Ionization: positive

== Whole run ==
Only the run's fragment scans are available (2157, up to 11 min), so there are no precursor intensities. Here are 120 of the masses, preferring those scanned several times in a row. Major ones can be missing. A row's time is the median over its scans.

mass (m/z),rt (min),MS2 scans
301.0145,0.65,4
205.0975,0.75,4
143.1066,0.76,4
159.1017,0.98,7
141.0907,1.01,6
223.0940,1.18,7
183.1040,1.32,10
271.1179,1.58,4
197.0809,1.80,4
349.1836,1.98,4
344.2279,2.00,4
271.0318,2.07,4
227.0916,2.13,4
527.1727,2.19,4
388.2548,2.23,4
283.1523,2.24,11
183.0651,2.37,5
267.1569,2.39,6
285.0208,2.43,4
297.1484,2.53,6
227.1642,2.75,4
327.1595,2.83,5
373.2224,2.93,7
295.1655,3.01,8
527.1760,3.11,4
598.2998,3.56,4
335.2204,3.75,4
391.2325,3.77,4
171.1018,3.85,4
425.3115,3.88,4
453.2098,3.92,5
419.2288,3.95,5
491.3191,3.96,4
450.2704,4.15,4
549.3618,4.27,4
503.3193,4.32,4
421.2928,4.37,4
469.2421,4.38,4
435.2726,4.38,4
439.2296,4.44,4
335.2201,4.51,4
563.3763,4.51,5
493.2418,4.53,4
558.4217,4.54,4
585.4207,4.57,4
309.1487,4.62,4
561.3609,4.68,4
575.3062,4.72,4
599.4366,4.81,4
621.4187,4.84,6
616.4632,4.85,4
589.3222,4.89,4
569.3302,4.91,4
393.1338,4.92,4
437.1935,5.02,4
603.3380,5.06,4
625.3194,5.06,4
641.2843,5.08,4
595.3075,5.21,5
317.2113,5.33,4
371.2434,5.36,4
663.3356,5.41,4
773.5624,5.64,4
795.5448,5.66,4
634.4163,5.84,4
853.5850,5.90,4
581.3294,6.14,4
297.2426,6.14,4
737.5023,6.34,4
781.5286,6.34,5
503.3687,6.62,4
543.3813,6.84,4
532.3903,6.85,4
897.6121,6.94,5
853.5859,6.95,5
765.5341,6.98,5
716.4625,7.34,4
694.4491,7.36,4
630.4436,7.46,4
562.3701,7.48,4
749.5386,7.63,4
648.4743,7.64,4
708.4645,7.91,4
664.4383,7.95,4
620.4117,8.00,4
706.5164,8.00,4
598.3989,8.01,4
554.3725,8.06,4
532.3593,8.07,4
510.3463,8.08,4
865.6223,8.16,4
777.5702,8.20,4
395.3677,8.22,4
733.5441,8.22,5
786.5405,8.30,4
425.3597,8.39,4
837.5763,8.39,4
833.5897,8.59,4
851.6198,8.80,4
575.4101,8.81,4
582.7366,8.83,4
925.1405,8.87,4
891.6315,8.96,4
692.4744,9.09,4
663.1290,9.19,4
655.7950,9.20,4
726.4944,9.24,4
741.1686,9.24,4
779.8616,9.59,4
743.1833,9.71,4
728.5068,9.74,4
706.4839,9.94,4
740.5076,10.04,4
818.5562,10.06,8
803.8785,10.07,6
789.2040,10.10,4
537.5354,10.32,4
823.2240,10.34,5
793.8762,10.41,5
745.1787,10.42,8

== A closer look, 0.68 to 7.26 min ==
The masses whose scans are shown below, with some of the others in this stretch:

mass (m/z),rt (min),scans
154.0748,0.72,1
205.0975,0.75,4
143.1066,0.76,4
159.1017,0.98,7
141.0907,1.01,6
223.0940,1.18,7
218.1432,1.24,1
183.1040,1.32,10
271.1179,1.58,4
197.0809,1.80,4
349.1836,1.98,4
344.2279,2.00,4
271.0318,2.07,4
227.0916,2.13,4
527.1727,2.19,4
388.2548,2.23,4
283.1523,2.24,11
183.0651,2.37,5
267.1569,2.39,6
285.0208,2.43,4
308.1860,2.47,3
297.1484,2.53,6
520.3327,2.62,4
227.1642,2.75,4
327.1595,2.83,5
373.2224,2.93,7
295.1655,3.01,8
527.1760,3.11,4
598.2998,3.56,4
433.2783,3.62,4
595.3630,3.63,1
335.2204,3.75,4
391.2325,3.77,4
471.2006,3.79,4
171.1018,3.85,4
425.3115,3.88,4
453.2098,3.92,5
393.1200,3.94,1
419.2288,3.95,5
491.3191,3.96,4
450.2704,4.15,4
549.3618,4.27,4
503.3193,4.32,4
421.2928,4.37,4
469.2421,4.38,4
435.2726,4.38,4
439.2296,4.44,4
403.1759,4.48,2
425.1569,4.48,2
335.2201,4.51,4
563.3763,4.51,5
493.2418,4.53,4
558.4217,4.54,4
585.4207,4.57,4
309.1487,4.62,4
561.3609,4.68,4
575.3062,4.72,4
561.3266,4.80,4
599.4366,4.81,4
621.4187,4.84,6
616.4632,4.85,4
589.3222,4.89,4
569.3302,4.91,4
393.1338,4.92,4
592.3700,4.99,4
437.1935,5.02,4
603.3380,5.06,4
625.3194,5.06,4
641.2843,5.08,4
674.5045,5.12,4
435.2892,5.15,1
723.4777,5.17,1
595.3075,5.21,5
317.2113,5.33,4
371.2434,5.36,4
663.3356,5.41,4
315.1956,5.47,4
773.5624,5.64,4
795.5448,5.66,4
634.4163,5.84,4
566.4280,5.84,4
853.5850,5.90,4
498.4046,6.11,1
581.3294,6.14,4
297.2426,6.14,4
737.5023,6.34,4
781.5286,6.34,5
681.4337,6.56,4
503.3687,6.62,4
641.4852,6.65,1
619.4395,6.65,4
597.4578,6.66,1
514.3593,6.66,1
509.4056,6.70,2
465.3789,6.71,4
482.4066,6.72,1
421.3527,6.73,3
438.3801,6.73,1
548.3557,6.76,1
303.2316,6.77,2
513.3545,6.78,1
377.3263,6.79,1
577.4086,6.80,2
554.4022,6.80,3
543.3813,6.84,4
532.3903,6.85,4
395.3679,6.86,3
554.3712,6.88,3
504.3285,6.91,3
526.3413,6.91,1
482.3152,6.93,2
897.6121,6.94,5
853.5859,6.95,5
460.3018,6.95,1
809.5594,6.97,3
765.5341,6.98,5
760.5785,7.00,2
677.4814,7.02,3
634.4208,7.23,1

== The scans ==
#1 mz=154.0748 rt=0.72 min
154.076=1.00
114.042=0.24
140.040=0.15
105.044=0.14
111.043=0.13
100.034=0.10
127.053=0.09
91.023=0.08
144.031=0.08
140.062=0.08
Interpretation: Unassigned.

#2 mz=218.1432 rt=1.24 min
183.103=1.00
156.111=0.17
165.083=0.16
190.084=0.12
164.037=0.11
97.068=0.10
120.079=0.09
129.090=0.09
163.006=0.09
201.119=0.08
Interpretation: No confident match or formula.

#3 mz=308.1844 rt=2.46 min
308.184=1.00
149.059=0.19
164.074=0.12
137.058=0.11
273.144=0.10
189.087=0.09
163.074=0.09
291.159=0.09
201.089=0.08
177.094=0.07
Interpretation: Not annotated.

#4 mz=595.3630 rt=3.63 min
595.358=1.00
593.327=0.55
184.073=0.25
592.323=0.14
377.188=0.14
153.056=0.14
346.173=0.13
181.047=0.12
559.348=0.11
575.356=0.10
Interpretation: Precursor loses HF to 575.356.

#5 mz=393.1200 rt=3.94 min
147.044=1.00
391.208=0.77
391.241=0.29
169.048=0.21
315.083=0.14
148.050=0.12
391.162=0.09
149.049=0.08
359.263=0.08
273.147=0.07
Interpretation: Not annotated.

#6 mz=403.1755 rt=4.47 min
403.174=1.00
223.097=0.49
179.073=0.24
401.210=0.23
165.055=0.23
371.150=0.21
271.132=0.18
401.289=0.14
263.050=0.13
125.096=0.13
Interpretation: Tentative composition C22H27O7+.

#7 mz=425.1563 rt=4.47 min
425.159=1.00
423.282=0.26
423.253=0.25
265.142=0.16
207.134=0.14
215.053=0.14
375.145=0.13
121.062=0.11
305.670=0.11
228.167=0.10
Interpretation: Tentative composition C22H26NaO7+. This scan alone may not settle the call.

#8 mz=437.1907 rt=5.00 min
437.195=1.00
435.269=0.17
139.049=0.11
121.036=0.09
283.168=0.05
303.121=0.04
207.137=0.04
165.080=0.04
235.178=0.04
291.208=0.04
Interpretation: No annotation.

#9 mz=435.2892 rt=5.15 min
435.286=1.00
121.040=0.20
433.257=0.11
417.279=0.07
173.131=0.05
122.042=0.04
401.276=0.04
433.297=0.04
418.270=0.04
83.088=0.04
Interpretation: Precursor loses H2O to 417.279.

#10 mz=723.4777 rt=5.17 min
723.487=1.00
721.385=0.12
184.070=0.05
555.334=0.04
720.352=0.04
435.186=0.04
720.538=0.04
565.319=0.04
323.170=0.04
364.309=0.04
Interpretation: Unassigned.

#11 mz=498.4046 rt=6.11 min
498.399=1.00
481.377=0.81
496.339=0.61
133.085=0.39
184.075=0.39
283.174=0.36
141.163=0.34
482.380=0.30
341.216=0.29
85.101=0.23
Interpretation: Precursor loses NH3 to 481.377. By mass alone: 141.163 C10H21+, 85.101 C6H13+.

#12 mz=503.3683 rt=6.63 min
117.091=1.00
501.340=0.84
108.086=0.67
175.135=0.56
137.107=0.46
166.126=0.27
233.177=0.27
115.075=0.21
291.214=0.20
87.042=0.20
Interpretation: By mass alone: 117.091 C6H13O2+, 115.075 C6H11O2+.

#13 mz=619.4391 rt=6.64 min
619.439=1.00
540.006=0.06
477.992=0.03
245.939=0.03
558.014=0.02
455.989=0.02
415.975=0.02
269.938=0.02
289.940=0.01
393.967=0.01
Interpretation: The ion is C31H64NaO10+. This ion alone may not settle the call.

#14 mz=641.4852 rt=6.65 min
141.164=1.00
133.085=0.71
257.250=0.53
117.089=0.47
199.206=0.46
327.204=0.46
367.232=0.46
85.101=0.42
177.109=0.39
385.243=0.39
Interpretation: Tentative composition C33H69O11+. This scan alone may not settle the call.

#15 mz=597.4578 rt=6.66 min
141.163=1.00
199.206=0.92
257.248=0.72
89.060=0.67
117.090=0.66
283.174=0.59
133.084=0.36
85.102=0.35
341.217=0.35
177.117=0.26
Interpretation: Likely CCCCCCCCCCOCC(C)OCC(C)OCC(C)OCCOCCOCCOCCOCCOCCO or a close isomer (C31H64O10, [M+H]+). (p = 0.70). Class: Organooxygen compounds.
Peak assignments: 341.217 C15H33O8+; 283.174 C12H27O7+; 257.248 C16H33O2+; 199.206 C13H27O+; 141.163 C10H21+; 117.090 C6H13O2+; 89.060 C4H9O2+; 85.102 C6H13+

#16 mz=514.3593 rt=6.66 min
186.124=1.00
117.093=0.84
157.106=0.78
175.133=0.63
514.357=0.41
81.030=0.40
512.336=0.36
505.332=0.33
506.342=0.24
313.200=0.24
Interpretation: Unknown.

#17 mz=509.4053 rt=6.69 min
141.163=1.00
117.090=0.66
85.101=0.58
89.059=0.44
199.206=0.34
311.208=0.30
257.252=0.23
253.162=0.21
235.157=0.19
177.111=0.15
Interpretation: C27H57O8+; most likely C27H56O8 as [M+H]+. No structure assigned. This scan alone may not settle the call. (p = 0.73).
Peak assignments: 199.206 C13H27O+; 141.163 C10H21+; 117.090 C6H13O2+; 85.101 C6H13+

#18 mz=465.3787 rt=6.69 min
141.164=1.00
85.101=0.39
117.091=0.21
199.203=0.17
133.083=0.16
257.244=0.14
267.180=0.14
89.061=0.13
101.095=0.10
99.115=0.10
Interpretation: C25H53O7+; most likely C25H52O7 as [M+H]+. No structure assigned. This scan alone may not settle the call. (p = 0.81).
Peak assignments: 267.180 C12H27O6+ (C13H26O lost); 141.164 C10H21+; 117.091 C6H13O2+; 85.101 C6H13+
Ranked candidates for C25H52O7 [M+H]+: CCCCCCCCCCCCCOCCOCCOCCOCCOCCOCCO, p=0.31; CCCCCCC(CCCCC)COCCOCCOCCOCCOCCOCCO, p=0.03; CCCCCCCC(CCCCC)OCCOCCOCCOCCOCCOCCO, p=0.03; none of these, p=0.63

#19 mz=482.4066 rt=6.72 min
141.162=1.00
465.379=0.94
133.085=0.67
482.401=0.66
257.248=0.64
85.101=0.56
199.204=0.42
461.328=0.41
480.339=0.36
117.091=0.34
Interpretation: Comes out with scan 18, and together they fit one molecule, C25H52O7, as [M+H]+ there and [M+NH4]+ here. That would make the ion C25H56NO7+.

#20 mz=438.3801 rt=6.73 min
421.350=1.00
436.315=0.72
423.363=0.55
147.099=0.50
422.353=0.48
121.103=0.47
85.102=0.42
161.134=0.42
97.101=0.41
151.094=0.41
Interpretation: Tentative composition C23H52NO6+. This scan alone may not settle the call. Much of the strong signal is not assigned to this ion.

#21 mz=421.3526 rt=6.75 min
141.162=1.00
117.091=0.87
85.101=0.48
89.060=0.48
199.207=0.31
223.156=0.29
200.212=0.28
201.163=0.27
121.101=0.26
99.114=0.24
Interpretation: By mass alone: 121.101 C9H13+, 117.091 C6H13O2+, 89.060 C4H9O2+, 85.101 C6H13+. Often a marker: 89.060 (polyethylene glycol unit); isomers are possible.

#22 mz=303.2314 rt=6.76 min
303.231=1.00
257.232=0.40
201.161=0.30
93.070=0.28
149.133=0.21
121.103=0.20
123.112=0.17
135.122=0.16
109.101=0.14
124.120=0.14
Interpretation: The ion is C20H31O2+.

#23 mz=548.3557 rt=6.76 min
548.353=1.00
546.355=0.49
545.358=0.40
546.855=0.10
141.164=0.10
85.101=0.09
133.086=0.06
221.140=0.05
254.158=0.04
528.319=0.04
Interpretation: By mass alone: 141.164 C10H21+, 133.086 C6H13O3+, 85.101 C6H13+.

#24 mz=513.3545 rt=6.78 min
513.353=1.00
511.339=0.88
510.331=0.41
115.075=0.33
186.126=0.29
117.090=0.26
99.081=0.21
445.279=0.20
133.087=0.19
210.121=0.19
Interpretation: By mass alone: 99.081 C6H11O+.

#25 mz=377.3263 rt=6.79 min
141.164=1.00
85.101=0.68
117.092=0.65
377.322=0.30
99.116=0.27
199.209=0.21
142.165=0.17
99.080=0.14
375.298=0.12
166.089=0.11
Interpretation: C21H45O5+; most likely C21H44O5 as [M+H]+. No structure assigned. This scan alone may not settle the call. (p = 0.75).
Peak assignments: 377.322 precursor; 141.164 C10H21+; 117.092 C6H13O2+; 99.116 C7H15+; 99.080 C6H11O+; 85.101 C6H13+
Ranked candidates for C21H44O5 [M+H]+: 2-[2-[2-(2-tridecoxyethoxy)ethoxy]ethoxy]ethanol, CCCCCCCCCCCCCOCCOCCOCCOCCO, p=0.10; none of these, p=0.90

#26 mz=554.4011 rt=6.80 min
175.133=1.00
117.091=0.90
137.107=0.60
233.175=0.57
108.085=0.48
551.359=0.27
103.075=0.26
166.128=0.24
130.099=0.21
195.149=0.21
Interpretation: By mass alone: 137.107 C8H13N2+, 117.091 C6H13O2+, 103.075 C5H11O2+.

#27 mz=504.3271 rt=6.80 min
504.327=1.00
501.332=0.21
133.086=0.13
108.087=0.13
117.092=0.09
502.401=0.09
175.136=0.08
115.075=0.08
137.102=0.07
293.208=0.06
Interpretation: By mass alone: 133.086 C6H13O3+, 117.092 C6H13O2+. Often a marker: 133.086 (polyethylene glycol unit); isomers are possible.

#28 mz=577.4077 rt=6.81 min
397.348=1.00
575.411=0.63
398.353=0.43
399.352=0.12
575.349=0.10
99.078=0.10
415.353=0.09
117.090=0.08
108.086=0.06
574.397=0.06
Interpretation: Tentative composition C34H57O7+. This scan alone may not settle the call. (p = 0.81).
Peak assignments: 397.348 C28H45O+ (C6H12O6 lost); 117.090 C6H13O2+
Ranked candidates for C34H56O7 [M+H]+: CC1CCC2(CC3CC4C5CCC6CC(OC7OC(CO)C(O)C(O)C7O)CCC6(C)C5CCC4(C)C3C2C)OC1, p=0.10; CC(C)C(C)CCC(C)C1CCC2C3CC=C4CC(OC5OC(CO)C(O)C(O)C5O)CCC4(C)C3C(=O)CC12C, p=0.09; none of these, p=0.81

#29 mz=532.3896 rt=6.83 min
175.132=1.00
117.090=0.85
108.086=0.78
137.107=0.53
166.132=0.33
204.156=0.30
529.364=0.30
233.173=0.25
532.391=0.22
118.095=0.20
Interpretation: By mass alone: 137.107 C8H13N2+.

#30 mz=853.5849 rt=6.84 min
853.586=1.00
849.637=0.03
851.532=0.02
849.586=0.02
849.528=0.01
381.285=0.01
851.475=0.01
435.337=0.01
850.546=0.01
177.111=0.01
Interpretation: Tentative composition C42H86NaO15+. This ion alone may not settle the call.

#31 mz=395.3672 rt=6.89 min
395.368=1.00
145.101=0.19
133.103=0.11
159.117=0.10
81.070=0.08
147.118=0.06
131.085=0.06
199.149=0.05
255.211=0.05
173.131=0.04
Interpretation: Tentative composition C29H47+. (p = 0.88). Class: Steroids and steroid derivatives.
Peak assignments: 395.368 precursor; 255.211 C19H27+ (C10H20 lost); 199.149 C15H19+ (C14H28 lost); 159.117 C12H15+; 147.118 C11H15+; 145.101 C11H13+; 131.085 C10H11+; 81.070 C6H9+
Ranked candidates: Ikshusterol, CCC(CCC(C)C1CCC2C3C(O)C=C4CC(O)CCC4(C)C3CCC12C)C(C)C as [M+H-2H2O]+, p=0.19; Stigmast-4-ene-3,6-diol, CCC(CCC(C)C1CCC2C3CC(O)C4=CC(O)CCC4(C)C3CCC12C)C(C)C as [M+H-2H2O]+, p=0.04; CCC(CCC(C)C1CCC2C3C=CC4=CC=CCC4(C)C3CCC12C)C(C)C as [M+H]+, p=0.04; none of these, p=0.73

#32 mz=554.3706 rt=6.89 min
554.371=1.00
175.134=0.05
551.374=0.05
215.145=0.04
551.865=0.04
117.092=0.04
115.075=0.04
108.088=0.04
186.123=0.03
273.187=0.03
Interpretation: By mass alone: 117.092 C6H13O2+.

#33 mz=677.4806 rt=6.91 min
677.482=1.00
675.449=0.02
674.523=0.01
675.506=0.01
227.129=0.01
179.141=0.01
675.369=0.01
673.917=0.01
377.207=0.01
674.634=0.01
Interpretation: The ion is C34H70NaO11+. This ion alone may not settle the call.

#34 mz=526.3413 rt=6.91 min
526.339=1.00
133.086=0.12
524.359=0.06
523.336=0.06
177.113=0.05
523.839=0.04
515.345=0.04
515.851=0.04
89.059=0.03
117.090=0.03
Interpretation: By mass alone: 133.086 C6H13O3+, 89.059 C4H9O2+. Often a marker: 133.086 (polyethylene glycol unit), 89.059 (polyethylene glycol unit); isomers are possible.

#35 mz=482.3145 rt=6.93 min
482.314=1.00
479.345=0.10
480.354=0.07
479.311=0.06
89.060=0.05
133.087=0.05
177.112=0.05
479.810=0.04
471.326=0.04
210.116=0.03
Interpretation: By mass alone: 133.087 C6H13O3+, 89.060 C4H9O2+. Often a marker: 133.087 (polyethylene glycol unit), 89.060 (polyethylene glycol unit); isomers are possible.

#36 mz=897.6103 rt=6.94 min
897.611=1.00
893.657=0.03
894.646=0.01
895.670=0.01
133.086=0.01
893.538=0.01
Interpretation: Tentative composition C44H90NaO16+. This ion alone may not settle the call.

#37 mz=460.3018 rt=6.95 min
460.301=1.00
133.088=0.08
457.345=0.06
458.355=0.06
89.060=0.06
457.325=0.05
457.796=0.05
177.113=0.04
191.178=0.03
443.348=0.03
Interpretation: No confident match or formula.

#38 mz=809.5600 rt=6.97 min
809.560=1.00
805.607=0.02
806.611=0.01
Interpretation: Tentative composition C40H82NaO14+. This ion alone may not settle the call.

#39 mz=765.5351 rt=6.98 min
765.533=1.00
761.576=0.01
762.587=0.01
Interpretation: Tentative composition C38H78NaO13+. This ion alone may not settle the call.

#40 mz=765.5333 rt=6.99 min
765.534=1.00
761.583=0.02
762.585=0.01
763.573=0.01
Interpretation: Tentative composition C38H78NaO13+. This ion alone may not settle the call.

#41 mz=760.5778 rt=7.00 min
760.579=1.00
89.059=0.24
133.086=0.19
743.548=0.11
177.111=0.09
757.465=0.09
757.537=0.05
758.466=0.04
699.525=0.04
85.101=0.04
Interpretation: Tentative composition C38H82NO13+. This scan alone may not settle the call. (p = 0.80).
Peak assignments: 760.579 precursor; 743.548 C38H79O13+ (NH3 lost); 699.525 C36H75O12+ (C2H7NO lost); 133.086 C6H13O3+; 89.059 C4H9O2+; 85.101 C6H13+
Ranked candidates for C38H78O13 [M+NH4]+: CCCCCCCCCCCCCCOCCOCCOCCOCCOCCOCCOCCOCCOCCOCCOCCOCCO, p=0.22; none of these, p=0.78

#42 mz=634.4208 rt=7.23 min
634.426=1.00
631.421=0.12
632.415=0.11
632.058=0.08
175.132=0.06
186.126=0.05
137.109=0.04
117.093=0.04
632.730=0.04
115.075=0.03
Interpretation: Unknown.

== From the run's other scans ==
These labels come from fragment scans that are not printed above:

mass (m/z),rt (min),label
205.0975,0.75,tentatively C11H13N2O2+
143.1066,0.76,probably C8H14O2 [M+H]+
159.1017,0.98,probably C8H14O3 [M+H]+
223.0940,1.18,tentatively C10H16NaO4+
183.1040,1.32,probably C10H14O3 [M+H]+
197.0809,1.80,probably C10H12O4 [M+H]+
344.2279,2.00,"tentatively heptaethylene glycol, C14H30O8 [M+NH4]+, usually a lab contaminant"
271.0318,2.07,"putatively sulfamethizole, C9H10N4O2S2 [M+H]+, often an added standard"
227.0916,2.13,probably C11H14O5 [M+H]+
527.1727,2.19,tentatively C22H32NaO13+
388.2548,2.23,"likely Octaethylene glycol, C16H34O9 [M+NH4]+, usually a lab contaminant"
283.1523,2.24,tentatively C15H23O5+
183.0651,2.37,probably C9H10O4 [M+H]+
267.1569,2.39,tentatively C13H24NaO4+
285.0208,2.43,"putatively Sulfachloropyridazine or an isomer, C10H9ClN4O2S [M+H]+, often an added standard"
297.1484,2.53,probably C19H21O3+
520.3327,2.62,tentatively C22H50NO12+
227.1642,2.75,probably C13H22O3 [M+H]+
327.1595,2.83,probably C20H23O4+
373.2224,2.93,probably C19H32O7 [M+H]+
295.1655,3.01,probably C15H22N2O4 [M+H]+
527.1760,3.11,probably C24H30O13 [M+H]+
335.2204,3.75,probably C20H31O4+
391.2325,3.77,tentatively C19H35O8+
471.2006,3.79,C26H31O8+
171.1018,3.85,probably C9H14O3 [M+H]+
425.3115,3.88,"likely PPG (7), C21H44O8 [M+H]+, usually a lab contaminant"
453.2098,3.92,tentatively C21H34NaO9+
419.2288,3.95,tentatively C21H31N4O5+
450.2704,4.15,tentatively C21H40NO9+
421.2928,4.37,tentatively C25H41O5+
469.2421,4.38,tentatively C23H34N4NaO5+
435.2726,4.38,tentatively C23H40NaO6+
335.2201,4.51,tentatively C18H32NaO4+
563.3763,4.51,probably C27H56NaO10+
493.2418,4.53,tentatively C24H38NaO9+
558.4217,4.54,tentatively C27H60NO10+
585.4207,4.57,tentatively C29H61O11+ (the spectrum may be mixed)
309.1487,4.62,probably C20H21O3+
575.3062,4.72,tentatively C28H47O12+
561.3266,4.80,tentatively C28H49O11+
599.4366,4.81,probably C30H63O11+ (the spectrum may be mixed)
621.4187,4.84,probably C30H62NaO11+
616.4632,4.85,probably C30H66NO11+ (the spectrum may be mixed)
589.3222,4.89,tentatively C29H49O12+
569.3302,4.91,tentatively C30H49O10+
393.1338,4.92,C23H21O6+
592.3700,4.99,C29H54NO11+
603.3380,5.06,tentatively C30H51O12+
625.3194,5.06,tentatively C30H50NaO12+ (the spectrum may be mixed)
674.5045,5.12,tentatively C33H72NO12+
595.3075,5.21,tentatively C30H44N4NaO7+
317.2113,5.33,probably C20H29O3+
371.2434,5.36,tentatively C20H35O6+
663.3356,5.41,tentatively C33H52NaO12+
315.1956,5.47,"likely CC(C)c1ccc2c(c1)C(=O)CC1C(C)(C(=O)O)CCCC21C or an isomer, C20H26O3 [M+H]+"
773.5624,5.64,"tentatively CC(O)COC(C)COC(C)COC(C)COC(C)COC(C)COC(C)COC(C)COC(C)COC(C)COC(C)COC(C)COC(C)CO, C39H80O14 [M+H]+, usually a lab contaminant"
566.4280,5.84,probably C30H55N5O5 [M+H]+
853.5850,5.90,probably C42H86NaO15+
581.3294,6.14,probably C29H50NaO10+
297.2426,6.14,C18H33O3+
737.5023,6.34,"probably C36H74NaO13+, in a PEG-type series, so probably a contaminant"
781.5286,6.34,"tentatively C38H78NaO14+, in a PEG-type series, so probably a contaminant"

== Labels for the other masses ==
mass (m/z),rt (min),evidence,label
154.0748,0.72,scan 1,no label
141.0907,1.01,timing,probably [M+H-H2O]+ of the molecule that gives 159.1017 (C8H14O3)
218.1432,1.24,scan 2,no label
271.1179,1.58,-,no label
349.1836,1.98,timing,"probably [M+Na]+ of the molecule that gives 344.2279 (tentatively heptaethylene glycol), usually a lab contaminant"
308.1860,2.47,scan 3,no label
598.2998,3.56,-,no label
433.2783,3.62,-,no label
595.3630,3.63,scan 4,no label
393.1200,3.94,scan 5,no label
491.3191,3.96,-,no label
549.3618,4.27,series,"probably an ethoxylated polymer, in a series 44.026 Da apart in neutral mass"
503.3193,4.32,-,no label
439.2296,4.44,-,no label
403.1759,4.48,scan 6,tentatively C22H27O7+
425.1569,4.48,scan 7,tentatively C22H26NaO7+
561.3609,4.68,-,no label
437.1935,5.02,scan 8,no label
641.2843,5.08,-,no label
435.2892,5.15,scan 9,no label
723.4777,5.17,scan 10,no label
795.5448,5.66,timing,"probably [M+Na]+ of the molecule that gives 773.5624 (C39H80O14), usually a lab contaminant"
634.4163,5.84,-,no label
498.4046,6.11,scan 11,no label
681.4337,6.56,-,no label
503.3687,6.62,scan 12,no label
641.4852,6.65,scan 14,"tentatively C33H69O11+, in a PEG-type series, so probably a contaminant"
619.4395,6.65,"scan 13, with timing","probably [M+Na]+ of the molecule that gives 597.4578 (C31H64O10), usually a lab contaminant"
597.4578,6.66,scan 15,"likely CCCCCCCCCCOCC(C)OCC(C)OCC(C)OCCOCCOCCOCCOCCOCCO or an isomer, C31H64O10 [M+H]+, usually a lab contaminant"
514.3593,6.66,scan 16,no label
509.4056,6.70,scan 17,"probably C27H56O8 [M+H]+, in a PEG-type series, so probably a contaminant"
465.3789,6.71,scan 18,"probably C25H52O7 [M+H]+, in a PEG-type series, so probably a contaminant"
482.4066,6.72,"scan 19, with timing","probably [M+NH4]+ of the molecule that gives 465.3789 (C25H52O7), in a PEG-type series, so probably a contaminant"
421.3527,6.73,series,"probably an ethoxylated polymer, in a series 44.026 Da apart in neutral mass"
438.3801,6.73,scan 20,tentatively C23H52NO6+ (the spectrum may be mixed)
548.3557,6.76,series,"probably an ethoxylated polymer, in a series 44.026 Da apart in neutral mass"
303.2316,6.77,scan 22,probably C20H31O2+
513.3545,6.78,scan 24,no label
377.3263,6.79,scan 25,"probably C21H44O5 [M+H]+, in a PEG-type series, so probably a contaminant"
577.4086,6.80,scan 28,tentatively C34H57O7+
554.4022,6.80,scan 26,no label
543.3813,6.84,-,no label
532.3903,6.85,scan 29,no label
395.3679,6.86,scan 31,tentatively C29H47+
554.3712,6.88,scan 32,no label
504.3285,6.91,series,"probably an ethoxylated polymer, in a series 44.026 Da apart in neutral mass"
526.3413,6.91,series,"probably an ethoxylated polymer, in a series 44.026 Da apart in neutral mass"
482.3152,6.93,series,"probably an ethoxylated polymer, in a series 44.026 Da apart in neutral mass"
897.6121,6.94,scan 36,tentatively C44H90NaO16+
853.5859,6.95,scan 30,tentatively C42H86NaO15+
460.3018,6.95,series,"probably an ethoxylated polymer, in a series 44.026 Da apart in neutral mass"
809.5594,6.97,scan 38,tentatively C40H82NaO14+
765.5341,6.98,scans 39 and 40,tentatively C38H78NaO13+
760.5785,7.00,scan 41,tentatively C38H82NO13+
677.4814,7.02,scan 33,probably C34H70NaO11+
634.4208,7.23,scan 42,no label

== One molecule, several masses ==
- At 0.98 min, 2 masses probably come from one molecule, C8H14O3: 159.1017 [M+H]+ and 141.0907 [M+H-H2O]+.
- At 2.00 min, 2 masses probably come from one molecule, tentatively heptaethylene glycol (C14H30O8), usually a lab contaminant: 344.2279 [M+NH4]+ and 349.1836 [M+Na]+.
- At 5.64 min, 2 masses probably come from one molecule, tentatively CC(O)COC(C)COC(C)COC(C)COC(C)COC(C)COC(C)COC(C)COC(C)COC(C)COC(C)COC(C)COC(C)CO (C39H80O14), usually a lab contaminant: 773.5624 [M+H]+ and 795.5448 [M+Na]+.
- At 6.66 min, 2 masses probably come from one molecule, likely CCCCCCCCCCOCC(C)OCC(C)OCC(C)OCCOCCOCCOCCOCCOCCO or an isomer (C31H64O10), usually a lab contaminant: 597.4578 [M+H]+ and 619.4395 [M+Na]+.
- At 6.71 min, 2 masses probably come from one molecule, C25H52O7, in a PEG-type series, so probably a contaminant: 465.3789 [M+H]+ and 482.4066 [M+NH4]+.